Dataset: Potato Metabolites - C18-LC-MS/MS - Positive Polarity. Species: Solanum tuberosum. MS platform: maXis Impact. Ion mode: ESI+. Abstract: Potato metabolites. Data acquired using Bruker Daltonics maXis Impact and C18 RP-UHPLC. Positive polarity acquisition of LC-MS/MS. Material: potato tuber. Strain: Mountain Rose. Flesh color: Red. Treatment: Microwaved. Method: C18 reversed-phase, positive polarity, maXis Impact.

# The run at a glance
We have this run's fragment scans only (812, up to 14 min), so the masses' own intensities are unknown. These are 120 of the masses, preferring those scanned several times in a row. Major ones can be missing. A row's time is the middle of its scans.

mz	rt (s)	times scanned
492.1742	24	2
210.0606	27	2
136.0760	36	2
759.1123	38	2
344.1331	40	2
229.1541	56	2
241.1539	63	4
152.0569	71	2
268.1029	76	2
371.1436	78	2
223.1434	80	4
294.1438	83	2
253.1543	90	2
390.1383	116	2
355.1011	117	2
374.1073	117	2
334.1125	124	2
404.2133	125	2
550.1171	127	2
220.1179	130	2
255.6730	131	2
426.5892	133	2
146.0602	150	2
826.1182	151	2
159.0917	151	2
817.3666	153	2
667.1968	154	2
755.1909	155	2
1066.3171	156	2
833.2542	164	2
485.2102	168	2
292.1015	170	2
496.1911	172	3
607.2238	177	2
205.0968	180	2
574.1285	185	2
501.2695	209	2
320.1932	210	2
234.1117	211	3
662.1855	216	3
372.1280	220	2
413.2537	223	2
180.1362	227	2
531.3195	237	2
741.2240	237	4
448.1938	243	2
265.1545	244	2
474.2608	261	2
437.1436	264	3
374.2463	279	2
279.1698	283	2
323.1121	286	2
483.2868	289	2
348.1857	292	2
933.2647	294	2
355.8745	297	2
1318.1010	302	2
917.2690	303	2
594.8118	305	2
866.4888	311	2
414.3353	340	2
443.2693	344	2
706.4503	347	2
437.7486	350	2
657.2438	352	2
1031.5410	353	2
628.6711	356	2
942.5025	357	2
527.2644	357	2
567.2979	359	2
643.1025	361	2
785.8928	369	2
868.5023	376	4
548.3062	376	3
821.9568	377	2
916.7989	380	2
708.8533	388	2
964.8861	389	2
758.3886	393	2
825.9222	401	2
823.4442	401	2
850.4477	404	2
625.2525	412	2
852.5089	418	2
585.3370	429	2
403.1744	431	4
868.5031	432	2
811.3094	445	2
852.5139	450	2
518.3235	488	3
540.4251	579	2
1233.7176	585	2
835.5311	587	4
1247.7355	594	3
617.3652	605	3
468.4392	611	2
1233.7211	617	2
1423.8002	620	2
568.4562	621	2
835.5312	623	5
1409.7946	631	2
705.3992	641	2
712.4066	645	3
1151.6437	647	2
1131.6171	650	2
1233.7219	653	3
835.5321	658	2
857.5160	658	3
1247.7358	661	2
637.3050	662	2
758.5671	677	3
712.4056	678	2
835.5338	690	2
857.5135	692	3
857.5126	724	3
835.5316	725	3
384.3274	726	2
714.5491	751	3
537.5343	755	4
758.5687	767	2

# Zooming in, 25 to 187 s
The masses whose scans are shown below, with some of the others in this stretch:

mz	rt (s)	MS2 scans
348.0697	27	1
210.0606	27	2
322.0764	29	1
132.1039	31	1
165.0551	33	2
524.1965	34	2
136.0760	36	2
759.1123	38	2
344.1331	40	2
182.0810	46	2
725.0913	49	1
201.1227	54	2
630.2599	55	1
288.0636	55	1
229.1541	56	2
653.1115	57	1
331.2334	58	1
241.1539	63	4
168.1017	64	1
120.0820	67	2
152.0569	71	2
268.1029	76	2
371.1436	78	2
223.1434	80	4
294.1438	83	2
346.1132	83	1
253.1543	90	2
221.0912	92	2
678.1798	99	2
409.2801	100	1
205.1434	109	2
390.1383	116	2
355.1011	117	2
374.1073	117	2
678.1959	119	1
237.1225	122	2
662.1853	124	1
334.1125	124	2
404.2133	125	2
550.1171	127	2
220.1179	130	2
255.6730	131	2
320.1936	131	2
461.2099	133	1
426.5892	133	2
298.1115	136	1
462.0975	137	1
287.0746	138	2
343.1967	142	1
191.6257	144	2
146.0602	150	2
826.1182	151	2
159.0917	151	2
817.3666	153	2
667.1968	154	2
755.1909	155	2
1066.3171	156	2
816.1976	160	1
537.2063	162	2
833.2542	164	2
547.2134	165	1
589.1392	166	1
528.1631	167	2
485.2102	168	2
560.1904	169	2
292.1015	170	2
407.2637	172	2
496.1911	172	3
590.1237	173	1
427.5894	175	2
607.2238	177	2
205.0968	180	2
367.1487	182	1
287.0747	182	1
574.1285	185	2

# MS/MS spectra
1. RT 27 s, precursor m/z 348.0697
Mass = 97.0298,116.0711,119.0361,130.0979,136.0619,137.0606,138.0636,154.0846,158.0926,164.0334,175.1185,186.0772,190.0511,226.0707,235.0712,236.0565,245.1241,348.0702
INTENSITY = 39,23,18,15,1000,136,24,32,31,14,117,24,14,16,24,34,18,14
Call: [M+H]+ of C10H14N5O7P, probably adenosine 5'-monophosphate, Nc1ncnc2c1ncn2C1OC(COP(=O)(O)O)C(O)C1O.
Peak assignments:
  136.0619: C5H6N5+ protonated adenine
  348.0702: C10H15N5O7P+ (precursor)
Candidates for C10H14N5O7P [M+H]+, with the chance of each:
  adenosine 5'-monophosphate, Nc1ncnc2c1ncn2C1OC(COP(=O)(O)O)C(O)C1O 0.76
  2'-Adenylic acid, Nc1ncnc2c1ncn2C1OC(CO)C(O)C1OP(=O)(O)O 0.05
  3'-AMP, Nc1ncnc2c1ncn2C1OC(CO)C(OP(=O)(O)O)C1O 0.04
  7-(5-O-phosphono-ribofuranosyl)-7H-purin-2-amine, N=c1nc2ncn(C3OC(COP(=O)(O)O)C(O)C3O)c2c[nH]1 0.03
  other 0.12

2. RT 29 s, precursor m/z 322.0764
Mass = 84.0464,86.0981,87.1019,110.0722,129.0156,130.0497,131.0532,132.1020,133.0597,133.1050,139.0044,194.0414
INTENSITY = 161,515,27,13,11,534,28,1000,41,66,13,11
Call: Ion formula probably C11H16NO10+. This spectrum alone may not be enough to confirm it.

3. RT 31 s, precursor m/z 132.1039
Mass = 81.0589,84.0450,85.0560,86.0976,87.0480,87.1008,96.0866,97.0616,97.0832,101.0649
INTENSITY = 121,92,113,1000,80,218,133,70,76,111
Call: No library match. Formula: undetermined. Mass differences fit CH2O2 to 86.0976.

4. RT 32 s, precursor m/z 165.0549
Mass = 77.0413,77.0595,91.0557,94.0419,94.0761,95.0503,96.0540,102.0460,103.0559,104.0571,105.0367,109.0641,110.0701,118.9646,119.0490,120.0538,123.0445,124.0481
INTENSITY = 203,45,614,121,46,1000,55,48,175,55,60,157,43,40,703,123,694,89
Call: The ion is C9H9O3+. This scan alone may not settle the call.

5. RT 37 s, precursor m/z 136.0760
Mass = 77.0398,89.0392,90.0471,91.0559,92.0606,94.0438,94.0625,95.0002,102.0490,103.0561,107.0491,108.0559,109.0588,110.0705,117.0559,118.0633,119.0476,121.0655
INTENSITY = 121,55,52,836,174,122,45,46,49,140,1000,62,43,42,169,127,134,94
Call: The ion is C8H10NO+. This scan alone may not settle the call.

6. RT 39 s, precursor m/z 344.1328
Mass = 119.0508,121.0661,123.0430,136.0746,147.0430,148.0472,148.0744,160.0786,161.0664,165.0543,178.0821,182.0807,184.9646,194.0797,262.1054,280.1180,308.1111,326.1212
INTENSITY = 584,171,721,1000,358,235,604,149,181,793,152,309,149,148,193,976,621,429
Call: Likely N-Fructosyl tyrosine, O=C(O)C(Cc1ccc(O)cc1)NCC1(O)OC(CO)C(O)C1O or a close isomer (C15H21NO8, [M+H]+).
Peak assignments:
  123.0430: C7H7O2+
  136.0746: C8H10NO+
  147.0430: C9H7O2+
  165.0543: C9H9O3+
  182.0807: C9H12NO3+
  280.1180: C14H18NO5+
  308.1111: C15H18NO6+
  326.1212: C15H20NO7+
Candidates for C15H21NO8 [M+H]+, with the chance of each:
  N-(1-deoxy-fructopyranos-1-yl)-tyrosine betaine, O=C(O)C(Cc1ccc(O)cc1)NCC1(O)OCC(O)C(O)C1O 0.16
  N-Fructosyl tyrosine, O=C(O)C(Cc1ccc(O)cc1)NCC1(O)OC(CO)C(O)C1O 0.16
  O=C(O)C(Cc1ccc(O)cc1)NCC(=O)C(O)C(O)C(O)CO 0.04
  other 0.64

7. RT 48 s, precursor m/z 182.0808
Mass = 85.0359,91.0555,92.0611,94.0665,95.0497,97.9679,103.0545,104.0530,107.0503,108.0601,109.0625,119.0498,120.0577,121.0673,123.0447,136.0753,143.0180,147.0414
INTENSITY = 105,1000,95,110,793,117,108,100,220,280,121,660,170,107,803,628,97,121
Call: The ion is C9H12NO3+. This scan alone may not settle the call.
Peak assignments:
  95.0497: C6H7O+
  103.0545: C8H7+
  119.0498: C8H7O+
  120.0577: C8H8O+•
  123.0447: C7H7O2+
  136.0753: C8H10NO+

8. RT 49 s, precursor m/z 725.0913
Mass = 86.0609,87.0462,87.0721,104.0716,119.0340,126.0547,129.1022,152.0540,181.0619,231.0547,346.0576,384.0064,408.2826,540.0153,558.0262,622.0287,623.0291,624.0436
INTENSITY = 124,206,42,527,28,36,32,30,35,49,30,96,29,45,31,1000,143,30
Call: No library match. Formula: undetermined. Fragments with one fitting formula: 104.0716 C4H10NO2+, 86.0609 C4H8NO+.

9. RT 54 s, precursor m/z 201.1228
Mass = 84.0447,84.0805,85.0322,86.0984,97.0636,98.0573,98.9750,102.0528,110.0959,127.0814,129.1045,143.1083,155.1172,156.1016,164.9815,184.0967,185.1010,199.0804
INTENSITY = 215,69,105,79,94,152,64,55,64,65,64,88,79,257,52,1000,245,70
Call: Likely formula C9H16N2O3 ([M+H]+, ion C9H17N2O3+).
Peak assignments:
  84.0447: C4H6NO+
  84.0805: C5H10N+
  110.0959: C7H12N+
  155.1172: C8H15N2O+
  156.1016: C8H14NO2+
  184.0967: C9H14NO3+

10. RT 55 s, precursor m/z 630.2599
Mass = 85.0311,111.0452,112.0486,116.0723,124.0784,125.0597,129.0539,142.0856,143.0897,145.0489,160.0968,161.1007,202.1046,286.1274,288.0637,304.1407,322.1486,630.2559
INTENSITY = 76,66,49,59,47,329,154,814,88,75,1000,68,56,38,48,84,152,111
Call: Likely formula C25H43NO17 ([M+H]+, ion C25H44NO17+).
Peak assignments:
  125.0597: C7H9O2+
  129.0539: C6H9O3+
  142.0856: C7H12NO2+
  145.0489: C6H9O4+
  160.0968: C7H14NO3+
  288.0637: C18H10NO3+
  304.1407: C13H22NO7+
  322.1486: C13H24NO8+
  630.2559: C25H44NO17+ (precursor)

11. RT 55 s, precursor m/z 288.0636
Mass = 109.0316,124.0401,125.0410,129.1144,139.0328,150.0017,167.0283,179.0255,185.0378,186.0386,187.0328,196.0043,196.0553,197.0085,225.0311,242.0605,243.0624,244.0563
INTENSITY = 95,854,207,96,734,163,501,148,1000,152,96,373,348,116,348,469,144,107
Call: Ion formula probably C10H14N3O5S+. This scan alone may not settle the call.
Peak assignments:
  109.0316: C3H9O2S+
  124.0401: C6H6NO2+
  139.0328: C6H7N2S+
  150.0017: C7H4NOS+
  167.0283: C7H7N2OS+
  185.0378: C7H9N2O2S+
  242.0605: C9H12N3O3S+

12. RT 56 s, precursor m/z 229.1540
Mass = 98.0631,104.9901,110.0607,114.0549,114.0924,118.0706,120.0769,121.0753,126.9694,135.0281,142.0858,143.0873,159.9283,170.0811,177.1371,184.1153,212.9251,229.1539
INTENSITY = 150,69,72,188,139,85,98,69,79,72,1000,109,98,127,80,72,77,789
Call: Tentatively Tmap, CC(C(=O)N1CCCC1C(=O)[O-])[N+](C)(C)C (C11H21N2O3, [M]+). This scan alone may not settle the call.
Peak assignments:
  110.0607: C6H8NO+
  114.0549: C5H8NO2+
  114.0924: C6H12NO+
  121.0753: C7H9N2+
  142.0858: C7H12NO2+
  170.0811: C8H12NO3+
  229.1539: C11H21N2O3+ (precursor)
Candidates for C11H20N2O3 [M]+, with the chance of each:
  Tmap, CC(C(=O)N1CCCC1C(=O)[O-])[N+](C)(C)C 0.60
  other 0.40

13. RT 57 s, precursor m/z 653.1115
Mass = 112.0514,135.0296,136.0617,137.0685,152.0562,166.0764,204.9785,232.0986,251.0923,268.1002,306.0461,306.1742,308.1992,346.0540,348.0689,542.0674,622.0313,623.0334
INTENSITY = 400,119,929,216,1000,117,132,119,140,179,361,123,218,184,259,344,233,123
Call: Ion formula probably C19H27N8O14P2+.
Peak assignments:
  136.0617: C5H6N5+

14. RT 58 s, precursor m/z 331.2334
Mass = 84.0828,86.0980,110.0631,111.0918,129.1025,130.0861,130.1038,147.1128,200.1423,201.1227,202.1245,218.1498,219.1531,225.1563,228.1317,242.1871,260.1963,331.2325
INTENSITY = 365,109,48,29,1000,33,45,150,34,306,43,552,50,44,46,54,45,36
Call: Tentatively Lys-Leu-Ala, CC(C)CC(NC(=O)C(N)CCCCN)C(=O)NC(C)C(=O)O or a related isomer (C15H30N4O4, [M+H]+).
Peak assignments:
  129.1025: C6H13N2O+
  147.1128: C6H15N2O2+
  201.1227: C9H17N2O3+
  218.1498: C9H20N3O3+
  225.1563: C7H21N4O4+
  242.1871: C12H24N3O2+
  260.1963: C12H26N3O3+
  331.2325: C15H31N4O4+ (precursor)

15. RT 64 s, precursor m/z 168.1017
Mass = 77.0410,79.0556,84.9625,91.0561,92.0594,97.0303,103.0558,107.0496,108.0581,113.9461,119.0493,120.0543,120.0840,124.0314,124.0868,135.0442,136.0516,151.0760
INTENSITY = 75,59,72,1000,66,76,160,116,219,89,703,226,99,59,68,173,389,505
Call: The ion is C9H14NO2+. This scan alone may not settle the call.

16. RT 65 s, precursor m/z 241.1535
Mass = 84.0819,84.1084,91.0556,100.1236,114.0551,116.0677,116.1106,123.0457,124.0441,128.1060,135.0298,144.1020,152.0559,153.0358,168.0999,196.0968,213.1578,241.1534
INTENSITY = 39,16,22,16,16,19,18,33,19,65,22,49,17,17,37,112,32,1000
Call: Ion formula probably C12H21N2O3+. This scan alone may not settle the call.

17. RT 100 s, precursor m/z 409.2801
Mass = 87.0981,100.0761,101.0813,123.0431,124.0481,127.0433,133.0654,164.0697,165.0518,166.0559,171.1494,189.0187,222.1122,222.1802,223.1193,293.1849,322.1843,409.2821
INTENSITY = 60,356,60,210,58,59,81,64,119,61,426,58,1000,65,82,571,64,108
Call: Likely formula C21H36N4O4 ([M+H]+, ion C21H37N4O4+). Class: Phenols.
Peak assignments:
  100.0761: C5H10NO+
  133.0654: C9H9O+
  164.0697: C9H10NO2+
  171.1494: C9H19N2O+
  222.1122: C12H16NO3+
  222.1802: C9H24N3O3+
  223.1193: C10H15N4O2+
  293.1849: C16H25N2O3+
  409.2821: C21H37N4O4+ (precursor)
Candidates for C21H36N4O4 [M+H]+, with the chance of each:
  CC(=O)NCCCNCCCCNCCCNC(=O)CCc1ccc(O)c(O)c1 (in silico) 0.20
  CC(=O)NCCCNCCCCN(CCCN)C(=O)CCc1ccc(O)c(O)c1 (in silico) 0.03
  other 0.77

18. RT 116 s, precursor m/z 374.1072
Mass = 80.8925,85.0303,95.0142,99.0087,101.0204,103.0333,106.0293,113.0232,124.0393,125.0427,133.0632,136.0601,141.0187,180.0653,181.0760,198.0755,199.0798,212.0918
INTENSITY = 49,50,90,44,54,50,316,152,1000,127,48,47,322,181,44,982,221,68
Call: Likely formula C15H19NO10 ([M+H]+, ion C15H20NO10+).
Peak assignments:
  99.0087: C4H3O3+
  106.0293: C6H4NO+
  113.0232: C5H5O3+
  124.0393: C6H6NO2+
  136.0601: C4H10NO4+
  141.0187: C6H5O4+
  180.0653: C9H10NO3+
  198.0755: C9H12NO4+
  212.0918: C10H14NO4+
Candidates for C15H19NO10 [M+H]+, with the chance of each:
  O=C(OCC(O)COC1OC(C(=O)O)C(O)C(O)C1O)c1cccnc1 (in silico) 0.15
  O=C(OCC(CO)OC1OC(C(=O)O)C(O)C(O)C1O)c1cccnc1 (in silico) 0.06
  other 0.79

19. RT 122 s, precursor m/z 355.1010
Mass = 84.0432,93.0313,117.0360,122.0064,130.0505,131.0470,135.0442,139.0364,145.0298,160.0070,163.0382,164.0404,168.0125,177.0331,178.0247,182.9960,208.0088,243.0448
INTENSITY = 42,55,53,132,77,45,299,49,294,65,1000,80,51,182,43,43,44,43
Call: The ion is C16H19O9+.
Peak assignments:
  135.0442: C8H7O2+
  163.0382: C9H7O3+
Candidates for C16H18O9 [M+H]+, with the chance of each:
  Chlorogenic Acid, O=C(C=Cc1ccc(O)c(O)c1)OC1CC(O)(C(=O)O)CC(O)C1O 0.10
  O=C(C=Cc1ccc(O)c(O)c1)OC1CC(O)CC(O)(C(=O)O)C1O 0.04
  Cryptochlorogenic acid, O=C(C=Cc1ccc(O)c(O)c1)OC1C(O)CC(O)(C(=O)O)CC1O 0.04
  other 0.82

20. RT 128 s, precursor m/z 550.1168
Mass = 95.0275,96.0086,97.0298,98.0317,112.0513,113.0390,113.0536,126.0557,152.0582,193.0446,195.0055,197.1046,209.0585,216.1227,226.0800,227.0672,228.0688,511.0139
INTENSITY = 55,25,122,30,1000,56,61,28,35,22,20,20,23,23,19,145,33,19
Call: The ion is C18H25N5O13P+.
Peak assignments:
  113.0390: C9H5+

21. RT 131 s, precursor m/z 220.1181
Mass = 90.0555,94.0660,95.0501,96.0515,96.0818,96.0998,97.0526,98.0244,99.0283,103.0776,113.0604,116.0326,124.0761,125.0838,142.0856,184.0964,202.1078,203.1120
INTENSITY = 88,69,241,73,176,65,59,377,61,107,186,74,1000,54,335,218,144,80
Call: [M+H]+ of C9H17NO5, probably pantothenic acid, CC(C)(CO)C(O)C(=O)NCCC(=O)O. Class: Organooxygen compounds.
Peak assignments:
  90.0555: C3H8NO2+
  94.0660: C6H8N+
  95.0501: C6H7O+
  96.0818: C6H10N+
  98.0244: C4H4NO2+
  113.0604: C6H9O2+
  124.0761: C7H10NO+
  142.0856: C7H12NO2+
  184.0964: C9H14NO3+
  202.1078: C9H16NO4+
Candidates for C9H17NO5 [M+H]+, with the chance of each:
  pantothenic acid, CC(C)(CO)C(O)C(=O)NCCC(=O)O 0.74
  other 0.26

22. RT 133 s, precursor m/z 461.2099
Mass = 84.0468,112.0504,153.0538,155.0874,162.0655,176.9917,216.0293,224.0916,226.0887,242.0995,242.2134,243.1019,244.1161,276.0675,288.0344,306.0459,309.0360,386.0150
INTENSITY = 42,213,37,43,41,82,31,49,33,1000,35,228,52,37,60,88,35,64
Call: Appears at about the same time as scan 21, and together they fit one molecule, C9H17NO5, as [M+H]+ there and [2M+Na]+ here. [2M+Na]+ of C9H17NO5, probably pantothenic acid, CC(C)(CO)C(O)C(=O)NCCC(=O)O. Another ion of the same compound would help confirm this.
Peak assignments:
  224.0916: C11H14NO4+
  242.0995: C9H17NNaO5+
  244.1161: C9H19NNaO5+
  288.0344: C8H11NNaO9+

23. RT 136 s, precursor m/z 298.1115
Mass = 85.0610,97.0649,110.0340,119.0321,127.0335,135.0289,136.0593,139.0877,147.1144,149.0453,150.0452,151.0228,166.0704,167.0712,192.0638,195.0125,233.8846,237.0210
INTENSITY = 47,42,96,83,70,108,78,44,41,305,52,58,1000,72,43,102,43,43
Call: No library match. Formula: undetermined. Mass differences fit C5H8O4 to 166.0704. Fragments with one fitting formula: 110.0340 C4H4N3O+.

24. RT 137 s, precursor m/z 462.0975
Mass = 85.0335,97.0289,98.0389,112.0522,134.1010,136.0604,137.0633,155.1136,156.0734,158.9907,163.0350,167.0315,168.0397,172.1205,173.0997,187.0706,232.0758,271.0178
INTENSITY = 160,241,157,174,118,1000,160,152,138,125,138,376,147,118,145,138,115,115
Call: Ion formula probably C17H16N7O9+. Possibly formed in the source.

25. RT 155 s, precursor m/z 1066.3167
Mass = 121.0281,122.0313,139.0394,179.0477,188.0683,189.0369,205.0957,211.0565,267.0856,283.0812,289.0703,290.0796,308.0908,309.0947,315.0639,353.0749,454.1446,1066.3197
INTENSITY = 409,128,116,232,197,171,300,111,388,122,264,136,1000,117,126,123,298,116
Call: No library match. Formula: undetermined. Fragments with one fitting formula: 139.0394 C7H7O3+.

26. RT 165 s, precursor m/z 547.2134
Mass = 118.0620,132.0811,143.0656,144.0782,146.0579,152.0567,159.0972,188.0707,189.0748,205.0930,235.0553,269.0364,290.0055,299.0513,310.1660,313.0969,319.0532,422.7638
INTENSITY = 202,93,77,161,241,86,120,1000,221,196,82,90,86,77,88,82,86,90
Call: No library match. Formula: undetermined. Fragments with one fitting formula: 132.0811 C9H10N+.

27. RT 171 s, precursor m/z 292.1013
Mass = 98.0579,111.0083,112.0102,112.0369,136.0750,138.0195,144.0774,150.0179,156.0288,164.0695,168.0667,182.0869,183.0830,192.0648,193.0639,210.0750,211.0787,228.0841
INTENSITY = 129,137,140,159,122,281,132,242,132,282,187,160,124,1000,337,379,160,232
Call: Ion formula probably C11H18NO8+. Class: Carboxylic acids and derivatives.
Peak assignments:
  111.0083: C5H3O3+
  136.0750: C8H10NO+
  138.0195: C6H4NO3+
  150.0179: C7H4NO3+
  156.0288: C6H6NO4+
  164.0695: C9H10NO2+
  192.0648: C10H10NO3+
  210.0750: C10H12NO4+

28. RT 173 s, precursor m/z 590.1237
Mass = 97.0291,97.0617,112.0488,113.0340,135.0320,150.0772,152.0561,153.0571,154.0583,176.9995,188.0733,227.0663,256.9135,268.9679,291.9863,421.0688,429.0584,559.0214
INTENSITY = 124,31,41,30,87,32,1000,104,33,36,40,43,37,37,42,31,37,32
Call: Likely formula C19H24N7O13P ([M+H]+, ion C19H25N7O13P+). Class: Purine nucleotides.
Peak assignments:
  97.0291: C5H5O2+
Candidates for C19H24N7O13P [M+H]+, with the chance of each:
  Nc1nc2c(ncn2C2OC(CO)C(OP(=O)(O)OCC3OC(n4ccc(=O)[nH]c4=O)C(O)C3O)C2O)c(=O)[nH]1 0.10
  N=c1nc(O)c2ncn(C3OC(COP(=O)(O)OC4C(O)C(CO)OC4n4ccc(O)nc4=O)C(O)C3O)c2[nH]1 0.06
  Nc1nc2c(ncn2C2OC(COP(=O)(O)OC3C(CO)OC(n4ccc(=O)[nH]c4=O)C3O)C(O)C2O)c(=O)[nH]1 0.05
  Nc1nc2c(ncn2C2OC(COP(=O)(O)OCC3OC(n4ccc(=O)[nH]c4=O)C(O)C3O)C(O)C2O)c(=O)[nH]1 0.04
  other 0.75

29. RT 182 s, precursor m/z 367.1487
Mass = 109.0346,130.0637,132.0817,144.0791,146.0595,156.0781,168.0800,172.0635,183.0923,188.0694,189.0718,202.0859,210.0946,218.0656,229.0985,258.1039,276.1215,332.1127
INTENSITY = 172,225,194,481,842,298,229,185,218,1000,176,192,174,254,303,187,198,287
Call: Tentatively 1-beta-D-Glucopyranosyl-L-tryptophan, NC(Cc1cn(C2OC(CO)C(O)C(O)C2O)c2ccccc12)C(=O)O or a related isomer (C17H22N2O7, [M+H]+).
Peak assignments:
  132.0817: C9H10N+
  146.0595: C9H8NO+
  168.0800: C12H10N+
  172.0635: C10H8N2O+•
  183.0923: C12H11N2+
  188.0694: C11H10NO2+
  202.0859: C12H12NO2+
  218.0656: C8H12NO6+
  229.0985: C13H13N2O2+
  276.1215: C15H18NO4+
  332.1127: C17H18NO6+
Candidates for C17H22N2O7 [M+H]+, with the chance of each:
  1-beta-D-Glucopyranosyl-L-tryptophan, NC(Cc1cn(C2OC(CO)C(O)C(O)C2O)c2ccccc12)C(=O)O 0.45
  other 0.55

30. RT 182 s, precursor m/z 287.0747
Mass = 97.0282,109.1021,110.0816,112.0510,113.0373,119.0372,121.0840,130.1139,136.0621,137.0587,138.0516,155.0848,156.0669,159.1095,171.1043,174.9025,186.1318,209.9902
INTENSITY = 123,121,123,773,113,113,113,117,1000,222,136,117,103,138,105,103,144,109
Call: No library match. Formula: undetermined. Fragments with one fitting formula: 155.0848 C12H11+.

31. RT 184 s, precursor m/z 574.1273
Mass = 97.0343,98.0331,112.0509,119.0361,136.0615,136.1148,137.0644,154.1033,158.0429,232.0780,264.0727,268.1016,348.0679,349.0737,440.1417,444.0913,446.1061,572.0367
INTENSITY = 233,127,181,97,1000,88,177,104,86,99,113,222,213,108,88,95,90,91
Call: Likely formula C19H24N7O12P ([M+H]+, ion C19H25N7O12P+).
Peak assignments:
  112.0509: C4H6N3O+
Candidates for C19H24N7O12P [M+H]+, with the chance of each:
  Nc1ncnc2c1ncn2C1OC(CO)C(OP(=O)(O)OCC2OC(n3ccc(=O)[nH]c3=O)C(O)C2O)C1O 0.22
  Uridylyladenosine, Nc1ncnc2c1ncn2C1OC(COP(=O)(O)OC2C(CO)OC(n3ccc(=O)[nH]c3=O)C2O)C(O)C1O 0.14
  Nc1ncnc2c1ncn2C1OC(CO)C(O)C1OP(=O)(O)OCC1OC(n2ccc(=O)[nH]c2=O)C(O)C1O 0.04
  Nc1ncnc2c1ncn2C1OC(COP(=O)(O)OC2C(O)C(CO)OC2n2ccc(O)nc2=O)C(O)C1O 0.03
  other 0.57

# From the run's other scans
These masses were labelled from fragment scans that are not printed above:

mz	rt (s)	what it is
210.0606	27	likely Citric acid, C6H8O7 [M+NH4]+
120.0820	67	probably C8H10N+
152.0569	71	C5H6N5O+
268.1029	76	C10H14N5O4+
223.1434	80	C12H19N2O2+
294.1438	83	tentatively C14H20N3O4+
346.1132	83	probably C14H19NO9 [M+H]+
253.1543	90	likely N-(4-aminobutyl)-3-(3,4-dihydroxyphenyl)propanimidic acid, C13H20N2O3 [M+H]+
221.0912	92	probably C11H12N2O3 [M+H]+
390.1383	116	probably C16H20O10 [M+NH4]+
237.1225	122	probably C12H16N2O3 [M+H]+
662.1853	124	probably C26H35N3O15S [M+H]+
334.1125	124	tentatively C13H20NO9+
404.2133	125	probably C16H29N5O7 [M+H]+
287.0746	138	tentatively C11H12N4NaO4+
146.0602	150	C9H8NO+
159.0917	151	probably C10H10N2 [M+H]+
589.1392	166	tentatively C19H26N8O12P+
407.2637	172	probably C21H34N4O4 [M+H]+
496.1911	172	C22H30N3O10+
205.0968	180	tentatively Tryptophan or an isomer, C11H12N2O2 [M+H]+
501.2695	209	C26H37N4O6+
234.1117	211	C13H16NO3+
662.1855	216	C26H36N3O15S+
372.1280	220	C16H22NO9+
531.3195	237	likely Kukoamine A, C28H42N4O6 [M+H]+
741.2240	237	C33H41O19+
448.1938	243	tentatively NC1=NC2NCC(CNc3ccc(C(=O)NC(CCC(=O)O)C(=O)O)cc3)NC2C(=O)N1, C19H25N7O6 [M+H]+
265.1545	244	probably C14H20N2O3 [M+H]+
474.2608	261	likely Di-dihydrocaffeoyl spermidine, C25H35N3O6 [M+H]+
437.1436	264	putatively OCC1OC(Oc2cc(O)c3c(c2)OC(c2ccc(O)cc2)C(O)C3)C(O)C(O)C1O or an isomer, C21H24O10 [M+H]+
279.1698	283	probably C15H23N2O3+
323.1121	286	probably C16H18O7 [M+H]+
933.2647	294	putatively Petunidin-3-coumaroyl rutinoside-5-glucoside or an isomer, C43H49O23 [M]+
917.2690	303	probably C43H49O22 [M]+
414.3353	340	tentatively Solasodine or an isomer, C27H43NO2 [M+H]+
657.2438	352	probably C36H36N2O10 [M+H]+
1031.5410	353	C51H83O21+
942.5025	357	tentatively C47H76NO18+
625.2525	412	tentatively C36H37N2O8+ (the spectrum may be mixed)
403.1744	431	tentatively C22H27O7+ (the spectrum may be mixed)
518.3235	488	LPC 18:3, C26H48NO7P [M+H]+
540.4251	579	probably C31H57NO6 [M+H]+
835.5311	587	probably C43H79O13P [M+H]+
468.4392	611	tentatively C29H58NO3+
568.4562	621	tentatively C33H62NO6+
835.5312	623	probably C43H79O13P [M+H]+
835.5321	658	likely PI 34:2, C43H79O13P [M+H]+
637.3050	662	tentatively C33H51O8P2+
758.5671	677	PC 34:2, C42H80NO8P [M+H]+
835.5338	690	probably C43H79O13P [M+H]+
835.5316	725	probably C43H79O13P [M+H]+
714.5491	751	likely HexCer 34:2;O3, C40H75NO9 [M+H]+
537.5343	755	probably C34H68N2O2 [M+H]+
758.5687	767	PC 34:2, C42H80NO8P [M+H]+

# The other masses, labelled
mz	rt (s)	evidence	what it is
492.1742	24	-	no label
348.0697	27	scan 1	likely adenosine 5'-monophosphate, C10H14N5O7P [M+H]+
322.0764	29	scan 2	tentatively C11H16NO10+
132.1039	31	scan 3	no label
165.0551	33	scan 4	probably C9H9O3+
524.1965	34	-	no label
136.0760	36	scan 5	probably C8H10NO+
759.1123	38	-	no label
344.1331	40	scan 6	likely N-Fructosyl tyrosine or an isomer, C15H21NO8 [M+H]+
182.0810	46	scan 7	probably C9H12NO3+
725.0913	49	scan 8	no label
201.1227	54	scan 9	probably C9H16N2O3 [M+H]+
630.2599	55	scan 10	probably C25H43NO17 [M+H]+
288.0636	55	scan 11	tentatively C10H14N3O5S+
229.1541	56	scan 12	tentatively Tmap, C11H21N2O3 [M]+
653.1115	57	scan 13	tentatively C19H27N8O14P2+
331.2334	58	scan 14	tentatively Lys-Leu-Ala or an isomer, C15H30N4O4 [M+H]+
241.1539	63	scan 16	tentatively C12H21N2O3+
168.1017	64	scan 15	probably C9H14NO2+
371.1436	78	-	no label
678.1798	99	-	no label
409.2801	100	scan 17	probably C21H36N4O4 [M+H]+
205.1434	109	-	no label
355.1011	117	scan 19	C16H19O9+
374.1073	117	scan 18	probably C15H19NO10 [M+H]+
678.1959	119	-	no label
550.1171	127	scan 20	C18H25N5O13P+
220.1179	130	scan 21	likely pantothenic acid, C9H17NO5 [M+H]+
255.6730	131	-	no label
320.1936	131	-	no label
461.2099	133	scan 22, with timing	probably [2M+Na]+ of the molecule that gives 220.1179 (likely pantothenic acid)
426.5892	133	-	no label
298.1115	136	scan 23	no label
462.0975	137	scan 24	tentatively C17H16N7O9+
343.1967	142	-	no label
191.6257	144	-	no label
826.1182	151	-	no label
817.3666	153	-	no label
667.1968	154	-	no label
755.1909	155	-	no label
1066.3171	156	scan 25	no label
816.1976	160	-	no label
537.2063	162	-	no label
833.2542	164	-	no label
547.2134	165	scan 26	no label
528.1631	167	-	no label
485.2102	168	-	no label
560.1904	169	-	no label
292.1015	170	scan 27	tentatively C11H18NO8+
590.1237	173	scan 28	probably C19H24N7O13P [M+H]+
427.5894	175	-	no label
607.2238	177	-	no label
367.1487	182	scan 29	tentatively 1-beta-D-Glucopyranosyl-L-tryptophan or an isomer, C17H22N2O7 [M+H]+
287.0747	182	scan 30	no label
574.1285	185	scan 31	probably C19H24N7O12P [M+H]+
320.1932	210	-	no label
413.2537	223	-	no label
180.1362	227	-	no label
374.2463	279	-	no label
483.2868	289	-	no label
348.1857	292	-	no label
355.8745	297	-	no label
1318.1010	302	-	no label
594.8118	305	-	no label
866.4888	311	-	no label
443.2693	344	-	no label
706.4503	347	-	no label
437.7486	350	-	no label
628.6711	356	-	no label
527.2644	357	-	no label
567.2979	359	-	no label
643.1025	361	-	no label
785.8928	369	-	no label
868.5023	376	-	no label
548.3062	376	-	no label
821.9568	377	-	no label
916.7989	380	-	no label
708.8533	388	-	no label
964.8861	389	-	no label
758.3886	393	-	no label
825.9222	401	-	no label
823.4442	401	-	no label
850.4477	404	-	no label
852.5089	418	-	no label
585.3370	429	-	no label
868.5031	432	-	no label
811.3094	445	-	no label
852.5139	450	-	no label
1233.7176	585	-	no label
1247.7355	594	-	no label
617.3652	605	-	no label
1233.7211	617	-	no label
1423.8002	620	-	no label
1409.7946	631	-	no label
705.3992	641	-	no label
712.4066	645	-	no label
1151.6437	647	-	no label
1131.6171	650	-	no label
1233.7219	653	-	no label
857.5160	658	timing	probably [M+Na]+ of the molecule that gives 835.5321 (likely PI 34:2)
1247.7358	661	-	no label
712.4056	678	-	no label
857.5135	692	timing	probably [M+Na]+ of the molecule that gives 835.5338 (C43H79O13P)
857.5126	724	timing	probably [M+Na]+ of the molecule that gives 835.5316 (C43H79O13P)
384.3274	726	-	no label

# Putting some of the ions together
- At 130 s, 2 masses probably come from one molecule, likely pantothenic acid (C9H17NO5): 220.1179 [M+H]+ and 461.2099 [2M+Na]+.
- At 658 s, 2 masses probably come from one molecule, likely PI 34:2 (C43H79O13P): 835.5321 [M+H]+ and 857.5160 [M+Na]+.
- At 690 s, 2 masses probably come from one molecule, C43H79O13P: 835.5338 [M+H]+ and 857.5135 [M+Na]+.
- At 725 s, 2 masses probably come from one molecule, C43H79O13P: 835.5316 [M+H]+ and 857.5126 [M+Na]+.